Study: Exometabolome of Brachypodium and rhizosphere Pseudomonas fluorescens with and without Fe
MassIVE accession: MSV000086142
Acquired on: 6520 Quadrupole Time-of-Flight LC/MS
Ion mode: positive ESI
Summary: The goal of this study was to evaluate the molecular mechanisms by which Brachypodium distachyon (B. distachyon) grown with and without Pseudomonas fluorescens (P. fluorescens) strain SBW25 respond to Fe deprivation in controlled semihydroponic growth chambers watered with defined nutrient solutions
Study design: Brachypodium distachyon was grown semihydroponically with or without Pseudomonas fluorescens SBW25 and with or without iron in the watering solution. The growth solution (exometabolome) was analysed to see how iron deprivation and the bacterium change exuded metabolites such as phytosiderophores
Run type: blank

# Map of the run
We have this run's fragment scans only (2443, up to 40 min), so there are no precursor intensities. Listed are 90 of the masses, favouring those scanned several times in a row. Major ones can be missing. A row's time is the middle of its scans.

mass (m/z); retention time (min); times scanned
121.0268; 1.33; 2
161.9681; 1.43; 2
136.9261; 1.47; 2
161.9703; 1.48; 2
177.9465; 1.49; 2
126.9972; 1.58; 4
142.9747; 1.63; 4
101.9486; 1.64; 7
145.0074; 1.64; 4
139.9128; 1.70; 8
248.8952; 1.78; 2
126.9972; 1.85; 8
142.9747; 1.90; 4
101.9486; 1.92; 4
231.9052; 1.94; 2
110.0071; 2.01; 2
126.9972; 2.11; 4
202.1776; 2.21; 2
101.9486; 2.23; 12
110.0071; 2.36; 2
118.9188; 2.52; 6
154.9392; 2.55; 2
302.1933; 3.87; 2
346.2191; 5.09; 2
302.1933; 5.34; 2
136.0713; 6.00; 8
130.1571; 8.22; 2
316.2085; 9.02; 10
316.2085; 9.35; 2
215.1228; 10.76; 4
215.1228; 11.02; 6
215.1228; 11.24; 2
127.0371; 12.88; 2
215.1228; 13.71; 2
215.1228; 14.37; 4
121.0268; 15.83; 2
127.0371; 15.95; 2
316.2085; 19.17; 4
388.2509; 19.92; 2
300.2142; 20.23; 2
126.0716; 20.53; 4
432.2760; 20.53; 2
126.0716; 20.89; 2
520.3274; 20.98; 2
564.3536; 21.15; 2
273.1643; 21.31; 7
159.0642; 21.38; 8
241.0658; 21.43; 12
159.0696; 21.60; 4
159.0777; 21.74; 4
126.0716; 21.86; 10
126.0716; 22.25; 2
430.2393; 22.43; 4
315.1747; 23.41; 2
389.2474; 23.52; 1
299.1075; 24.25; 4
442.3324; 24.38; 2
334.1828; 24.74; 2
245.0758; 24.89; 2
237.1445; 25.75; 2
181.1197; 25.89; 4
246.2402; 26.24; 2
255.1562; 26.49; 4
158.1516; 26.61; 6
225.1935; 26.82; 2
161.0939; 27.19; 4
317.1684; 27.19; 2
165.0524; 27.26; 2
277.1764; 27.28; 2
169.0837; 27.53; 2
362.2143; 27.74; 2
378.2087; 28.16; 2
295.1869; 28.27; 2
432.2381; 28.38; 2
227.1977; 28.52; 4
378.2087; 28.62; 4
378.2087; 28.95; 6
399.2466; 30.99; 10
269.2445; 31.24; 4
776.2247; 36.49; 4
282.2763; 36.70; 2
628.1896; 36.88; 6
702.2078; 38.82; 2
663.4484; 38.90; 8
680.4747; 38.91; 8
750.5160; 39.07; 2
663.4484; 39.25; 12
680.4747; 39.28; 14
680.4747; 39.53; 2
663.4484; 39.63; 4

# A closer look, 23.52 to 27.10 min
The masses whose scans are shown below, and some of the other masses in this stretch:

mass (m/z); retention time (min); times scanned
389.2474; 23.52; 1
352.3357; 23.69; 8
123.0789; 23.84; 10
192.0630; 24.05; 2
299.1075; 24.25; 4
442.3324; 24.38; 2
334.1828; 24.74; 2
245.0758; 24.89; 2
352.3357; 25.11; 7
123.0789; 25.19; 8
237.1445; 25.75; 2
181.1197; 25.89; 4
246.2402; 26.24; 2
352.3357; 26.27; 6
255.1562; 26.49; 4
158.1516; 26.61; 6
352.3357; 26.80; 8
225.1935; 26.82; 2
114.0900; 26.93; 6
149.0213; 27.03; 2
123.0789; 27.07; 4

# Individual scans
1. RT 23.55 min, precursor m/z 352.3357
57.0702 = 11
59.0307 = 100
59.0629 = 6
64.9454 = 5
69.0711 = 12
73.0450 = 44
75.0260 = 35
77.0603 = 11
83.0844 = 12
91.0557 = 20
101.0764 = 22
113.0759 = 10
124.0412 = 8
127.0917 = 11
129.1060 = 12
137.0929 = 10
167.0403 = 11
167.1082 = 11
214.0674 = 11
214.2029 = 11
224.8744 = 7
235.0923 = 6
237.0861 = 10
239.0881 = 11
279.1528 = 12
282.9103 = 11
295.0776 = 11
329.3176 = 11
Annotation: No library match. No confident formula. By mass alone: 83.0844 C6H11+, 57.0702 C4H9+.

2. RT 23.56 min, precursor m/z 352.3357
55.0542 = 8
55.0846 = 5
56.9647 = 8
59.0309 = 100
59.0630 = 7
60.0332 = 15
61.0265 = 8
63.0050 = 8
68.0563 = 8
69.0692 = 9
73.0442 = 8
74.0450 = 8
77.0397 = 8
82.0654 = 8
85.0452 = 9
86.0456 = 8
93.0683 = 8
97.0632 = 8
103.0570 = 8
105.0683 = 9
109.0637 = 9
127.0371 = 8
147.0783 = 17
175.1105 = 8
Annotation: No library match. No confident formula. By mass alone: 105.0683 C8H9+, 82.0654 C5H8N+, 69.0692 C5H9+, 55.0542 C4H7+.

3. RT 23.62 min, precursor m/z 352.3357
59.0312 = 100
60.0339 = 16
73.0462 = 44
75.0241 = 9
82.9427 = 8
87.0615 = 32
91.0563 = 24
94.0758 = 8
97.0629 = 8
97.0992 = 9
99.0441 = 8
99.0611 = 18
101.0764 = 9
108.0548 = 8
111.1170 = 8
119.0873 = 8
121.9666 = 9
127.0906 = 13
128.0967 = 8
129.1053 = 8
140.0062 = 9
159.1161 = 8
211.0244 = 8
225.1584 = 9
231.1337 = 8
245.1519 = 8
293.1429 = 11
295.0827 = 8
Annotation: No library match. No confident formula. By mass alone: 99.0441 C5H7O2+.

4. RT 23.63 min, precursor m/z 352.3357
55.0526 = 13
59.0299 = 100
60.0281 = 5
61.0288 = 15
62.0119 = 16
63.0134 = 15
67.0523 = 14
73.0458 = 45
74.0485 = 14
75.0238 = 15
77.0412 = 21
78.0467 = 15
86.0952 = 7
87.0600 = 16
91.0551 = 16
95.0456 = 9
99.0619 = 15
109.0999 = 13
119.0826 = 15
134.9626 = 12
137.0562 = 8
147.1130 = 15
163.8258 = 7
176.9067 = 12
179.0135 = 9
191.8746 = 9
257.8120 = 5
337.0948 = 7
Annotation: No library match. No confident formula. By mass alone: 109.0999 C8H13+, 86.0952 C5H12N+, 61.0288 C2H5O2+.

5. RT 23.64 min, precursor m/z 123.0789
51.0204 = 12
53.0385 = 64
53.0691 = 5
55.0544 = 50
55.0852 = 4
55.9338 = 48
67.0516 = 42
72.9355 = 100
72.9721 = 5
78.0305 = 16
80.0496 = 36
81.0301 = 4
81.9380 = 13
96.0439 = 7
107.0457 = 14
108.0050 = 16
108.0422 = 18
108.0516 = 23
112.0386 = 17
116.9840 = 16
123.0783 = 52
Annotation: Tentative composition C8H11O+. A better scan would help confirm this. Much of the strong signal is not assigned to this ion.

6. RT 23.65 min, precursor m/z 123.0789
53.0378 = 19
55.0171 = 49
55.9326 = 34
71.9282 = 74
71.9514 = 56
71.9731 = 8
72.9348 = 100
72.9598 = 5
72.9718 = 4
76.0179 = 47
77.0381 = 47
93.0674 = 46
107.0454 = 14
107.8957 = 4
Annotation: Tentative composition C8H11O+. A better scan would help confirm this. Much of the strong signal is not assigned to this ion.

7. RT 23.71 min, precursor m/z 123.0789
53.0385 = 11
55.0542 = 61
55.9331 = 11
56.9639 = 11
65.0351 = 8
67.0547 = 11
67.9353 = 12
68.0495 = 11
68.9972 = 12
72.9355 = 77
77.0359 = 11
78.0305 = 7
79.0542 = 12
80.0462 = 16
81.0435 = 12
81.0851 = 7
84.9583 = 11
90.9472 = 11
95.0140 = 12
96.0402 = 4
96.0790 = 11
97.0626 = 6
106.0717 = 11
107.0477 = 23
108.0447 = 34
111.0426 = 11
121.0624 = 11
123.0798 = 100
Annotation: Tentative composition C8H11O+. Much of the strong signal is not assigned to this ion.

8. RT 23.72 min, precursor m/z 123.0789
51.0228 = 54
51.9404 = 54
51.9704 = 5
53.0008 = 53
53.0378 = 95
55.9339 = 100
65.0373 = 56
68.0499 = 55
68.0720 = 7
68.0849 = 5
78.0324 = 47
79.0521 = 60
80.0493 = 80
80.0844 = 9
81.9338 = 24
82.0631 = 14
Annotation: Tentative composition C8H11O+. A better scan would help confirm this. Much of the strong signal is not assigned to this ion.

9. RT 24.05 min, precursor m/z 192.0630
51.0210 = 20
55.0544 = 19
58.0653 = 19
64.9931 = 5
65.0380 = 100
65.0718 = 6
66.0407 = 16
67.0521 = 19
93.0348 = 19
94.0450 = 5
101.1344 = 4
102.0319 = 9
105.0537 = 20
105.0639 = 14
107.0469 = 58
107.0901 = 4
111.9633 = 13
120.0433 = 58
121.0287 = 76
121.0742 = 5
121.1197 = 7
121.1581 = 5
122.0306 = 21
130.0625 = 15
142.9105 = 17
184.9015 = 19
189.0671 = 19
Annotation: Tentative composition C10H10NO3+. A better scan would help confirm this.

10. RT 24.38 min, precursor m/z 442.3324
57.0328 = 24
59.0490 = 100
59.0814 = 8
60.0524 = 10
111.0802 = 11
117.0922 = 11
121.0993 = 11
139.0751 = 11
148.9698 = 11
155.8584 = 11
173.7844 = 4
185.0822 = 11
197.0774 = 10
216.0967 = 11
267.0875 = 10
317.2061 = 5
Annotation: [M+NH4]+ of C21H44O8, probably PPG (7), CC(O)COC(C)COC(C)COC(C)COC(C)COC(C)COC(C)CO. Likely class: Organooxygen compounds. A better scan would help confirm this.
Peaks:
  139.0751: C8H11O2+
  121.0993: C9H13+
  111.0802: C7H11O+
  59.0490: C3H7O+
  57.0328: C3H5O+
Ranked candidates for C21H44O8 [M+NH4]+:
  0.86 PPG (7), CC(O)COC(C)COC(C)COC(C)COC(C)COC(C)COC(C)CO
  0.14 not listed

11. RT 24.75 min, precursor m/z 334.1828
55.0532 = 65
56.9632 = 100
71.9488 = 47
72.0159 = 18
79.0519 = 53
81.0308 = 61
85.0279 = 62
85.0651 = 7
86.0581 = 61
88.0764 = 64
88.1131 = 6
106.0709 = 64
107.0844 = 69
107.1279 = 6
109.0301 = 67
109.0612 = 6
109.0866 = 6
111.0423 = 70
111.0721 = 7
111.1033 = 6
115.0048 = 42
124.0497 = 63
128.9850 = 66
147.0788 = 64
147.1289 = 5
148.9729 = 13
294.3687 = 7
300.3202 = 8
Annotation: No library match. No confident formula. By mass alone: 107.0844 C8H11+, 85.0651 C5H9O+, 85.0279 C4H5O2+, 55.0532 C4H7+.

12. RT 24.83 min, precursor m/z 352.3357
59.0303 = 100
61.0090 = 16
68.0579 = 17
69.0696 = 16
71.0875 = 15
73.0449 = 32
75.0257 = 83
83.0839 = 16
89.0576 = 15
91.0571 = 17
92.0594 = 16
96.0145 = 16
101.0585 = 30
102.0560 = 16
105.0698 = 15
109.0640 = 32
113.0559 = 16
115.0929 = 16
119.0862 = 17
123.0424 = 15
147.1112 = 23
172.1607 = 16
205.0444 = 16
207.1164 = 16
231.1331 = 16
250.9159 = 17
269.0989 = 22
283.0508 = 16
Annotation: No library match. No confident formula. By mass alone: 147.1112 C6H15N2O2+, 105.0698 C8H9+, 83.0839 C6H11+, 69.0696 C5H9+.

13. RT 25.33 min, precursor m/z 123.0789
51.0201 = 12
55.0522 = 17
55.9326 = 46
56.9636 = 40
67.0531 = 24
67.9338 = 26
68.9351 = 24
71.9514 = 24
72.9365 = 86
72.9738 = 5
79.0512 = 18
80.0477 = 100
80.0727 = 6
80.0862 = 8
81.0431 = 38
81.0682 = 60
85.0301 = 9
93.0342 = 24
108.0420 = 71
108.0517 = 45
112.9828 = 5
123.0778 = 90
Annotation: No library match. No confident formula. Losses from the precursor: C2H2O to 81.0682. By mass alone: 67.0531 C5H7+.

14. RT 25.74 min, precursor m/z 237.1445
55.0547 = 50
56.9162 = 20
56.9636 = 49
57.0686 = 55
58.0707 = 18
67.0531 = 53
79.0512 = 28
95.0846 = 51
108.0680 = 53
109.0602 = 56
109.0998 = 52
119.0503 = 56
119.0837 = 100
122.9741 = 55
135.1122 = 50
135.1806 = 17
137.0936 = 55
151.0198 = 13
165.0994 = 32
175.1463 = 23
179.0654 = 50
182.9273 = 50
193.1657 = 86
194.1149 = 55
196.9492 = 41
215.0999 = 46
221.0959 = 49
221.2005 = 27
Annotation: Tentative composition C12H22NaO3+. Much of the strong signal is not assigned to this ion.

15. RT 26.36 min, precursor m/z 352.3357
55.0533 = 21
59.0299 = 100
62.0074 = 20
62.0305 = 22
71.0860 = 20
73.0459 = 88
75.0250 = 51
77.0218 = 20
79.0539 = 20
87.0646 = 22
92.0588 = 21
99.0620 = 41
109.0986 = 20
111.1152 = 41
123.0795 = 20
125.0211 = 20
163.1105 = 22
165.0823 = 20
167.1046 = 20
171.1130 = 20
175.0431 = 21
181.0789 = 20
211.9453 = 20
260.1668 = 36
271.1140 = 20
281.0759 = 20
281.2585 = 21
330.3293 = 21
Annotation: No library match. No confident formula. By mass alone: 111.1152 C8H15+, 79.0539 C6H7+, 77.0218 C2H5O3+, 71.0860 C5H11+, 55.0533 C4H7+.

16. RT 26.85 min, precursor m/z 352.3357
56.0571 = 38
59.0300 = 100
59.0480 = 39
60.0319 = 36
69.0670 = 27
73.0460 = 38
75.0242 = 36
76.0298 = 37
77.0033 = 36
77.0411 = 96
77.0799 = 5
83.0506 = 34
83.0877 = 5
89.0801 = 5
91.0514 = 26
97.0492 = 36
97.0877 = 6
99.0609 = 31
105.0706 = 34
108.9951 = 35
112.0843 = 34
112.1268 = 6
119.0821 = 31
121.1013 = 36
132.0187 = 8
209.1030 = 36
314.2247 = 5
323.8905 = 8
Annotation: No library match. No confident formula. By mass alone: 97.0492 C3H5N4+, 59.0480 C3H7O+.

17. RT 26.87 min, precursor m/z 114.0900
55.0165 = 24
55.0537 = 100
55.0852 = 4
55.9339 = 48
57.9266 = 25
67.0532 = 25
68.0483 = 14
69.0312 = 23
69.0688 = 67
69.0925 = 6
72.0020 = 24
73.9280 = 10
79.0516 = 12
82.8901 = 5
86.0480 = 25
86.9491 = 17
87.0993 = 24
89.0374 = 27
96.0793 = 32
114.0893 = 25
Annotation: Likely formula C6H11NO ([M+H]+, ion C6H12NO+).
Peaks:
  114.0893: C6H12NO+ precursor
  96.0793: C6H10N+ (H2O lost)
  69.0688: C5H9+ (CH3NO lost)
  68.0483: C4H6N+ (C2H6O lost)
  67.0532: C5H7+ (CH5NO lost)
  55.0537: C4H7+ (C2H5NO lost)
  55.0165: C3H3O+ (C3H9N lost)
Ranked candidates for C6H11NO [M+H]+:
  0.12 Caprolactam, OC1=NCCCCC1
  0.88 not listed

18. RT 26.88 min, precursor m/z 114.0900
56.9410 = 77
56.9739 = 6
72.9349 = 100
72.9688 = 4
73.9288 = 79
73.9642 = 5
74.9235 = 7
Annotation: The ion is C6H12NO+. A better scan would help confirm this. Much of the strong signal is not assigned to this ion.

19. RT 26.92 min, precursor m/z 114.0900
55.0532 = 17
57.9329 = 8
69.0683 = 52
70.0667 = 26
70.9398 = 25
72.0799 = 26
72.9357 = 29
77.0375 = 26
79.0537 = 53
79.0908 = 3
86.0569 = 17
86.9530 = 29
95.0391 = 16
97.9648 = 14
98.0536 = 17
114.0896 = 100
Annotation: Likely formula C6H11NO ([M+H]+, ion C6H12NO+).

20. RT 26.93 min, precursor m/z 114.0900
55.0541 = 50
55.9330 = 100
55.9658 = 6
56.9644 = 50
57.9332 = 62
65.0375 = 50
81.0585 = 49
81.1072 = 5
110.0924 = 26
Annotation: The ion is C6H12NO+. A better scan would help confirm this. Much of the strong signal is not assigned to this ion.

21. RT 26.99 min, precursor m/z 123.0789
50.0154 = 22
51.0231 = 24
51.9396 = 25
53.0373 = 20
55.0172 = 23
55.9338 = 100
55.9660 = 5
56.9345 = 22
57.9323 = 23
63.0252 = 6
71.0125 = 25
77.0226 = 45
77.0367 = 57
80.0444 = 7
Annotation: The ion is C8H11O+. A better scan would help confirm this. Much of the strong signal is not assigned to this ion.

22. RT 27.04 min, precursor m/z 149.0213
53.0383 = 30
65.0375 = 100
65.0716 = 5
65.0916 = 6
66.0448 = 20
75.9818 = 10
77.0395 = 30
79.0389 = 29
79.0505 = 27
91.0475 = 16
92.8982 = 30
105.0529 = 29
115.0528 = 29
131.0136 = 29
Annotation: Tentative composition C8H5O3+. A better scan would help confirm this. Much of the strong signal is not assigned to this ion.

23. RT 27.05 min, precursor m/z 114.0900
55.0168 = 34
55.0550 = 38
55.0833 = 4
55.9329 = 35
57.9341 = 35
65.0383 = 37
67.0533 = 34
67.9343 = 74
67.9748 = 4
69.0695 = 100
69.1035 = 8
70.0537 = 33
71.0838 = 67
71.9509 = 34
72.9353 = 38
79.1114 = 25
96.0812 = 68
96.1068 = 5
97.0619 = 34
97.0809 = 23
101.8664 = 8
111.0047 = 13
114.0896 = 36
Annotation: The ion is C6H12NO+.

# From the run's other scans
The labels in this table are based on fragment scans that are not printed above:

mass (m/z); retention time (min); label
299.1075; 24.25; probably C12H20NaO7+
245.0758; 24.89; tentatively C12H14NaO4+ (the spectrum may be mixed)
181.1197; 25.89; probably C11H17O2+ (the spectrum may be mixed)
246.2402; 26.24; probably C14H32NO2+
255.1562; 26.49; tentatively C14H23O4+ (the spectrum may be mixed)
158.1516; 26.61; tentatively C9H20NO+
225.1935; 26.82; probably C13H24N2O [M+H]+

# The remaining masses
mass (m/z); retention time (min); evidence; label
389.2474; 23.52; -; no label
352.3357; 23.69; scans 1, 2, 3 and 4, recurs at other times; no label (perhaps background, or a peak's tail)
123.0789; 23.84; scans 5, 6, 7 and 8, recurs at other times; tentatively C8H11O+ (the spectrum may be mixed) (perhaps background, or a peak's tail)
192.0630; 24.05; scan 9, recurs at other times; tentatively C10H10NO3+ (perhaps background, or a peak's tail)
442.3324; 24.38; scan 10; likely PPG (7), C21H44O8 [M+NH4]+, usually a lab contaminant
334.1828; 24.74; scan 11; no label
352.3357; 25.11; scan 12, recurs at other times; no label (perhaps background, or a peak's tail)
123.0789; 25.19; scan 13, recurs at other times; no label (perhaps background, or a peak's tail)
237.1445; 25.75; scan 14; tentatively C12H22NaO3+ (the spectrum may be mixed)
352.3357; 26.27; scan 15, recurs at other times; no label (perhaps background, or a peak's tail)
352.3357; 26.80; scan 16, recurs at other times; no label (perhaps background, or a peak's tail)
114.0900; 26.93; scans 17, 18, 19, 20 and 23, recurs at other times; probably C6H11NO [M+H]+ (perhaps background, or a peak's tail)
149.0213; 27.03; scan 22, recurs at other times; tentatively C8H5O3+ (the spectrum may be mixed) (perhaps background, or a peak's tail)
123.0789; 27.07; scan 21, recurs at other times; probably C8H11O+ (the spectrum may be mixed) (perhaps background, or a peak's tail)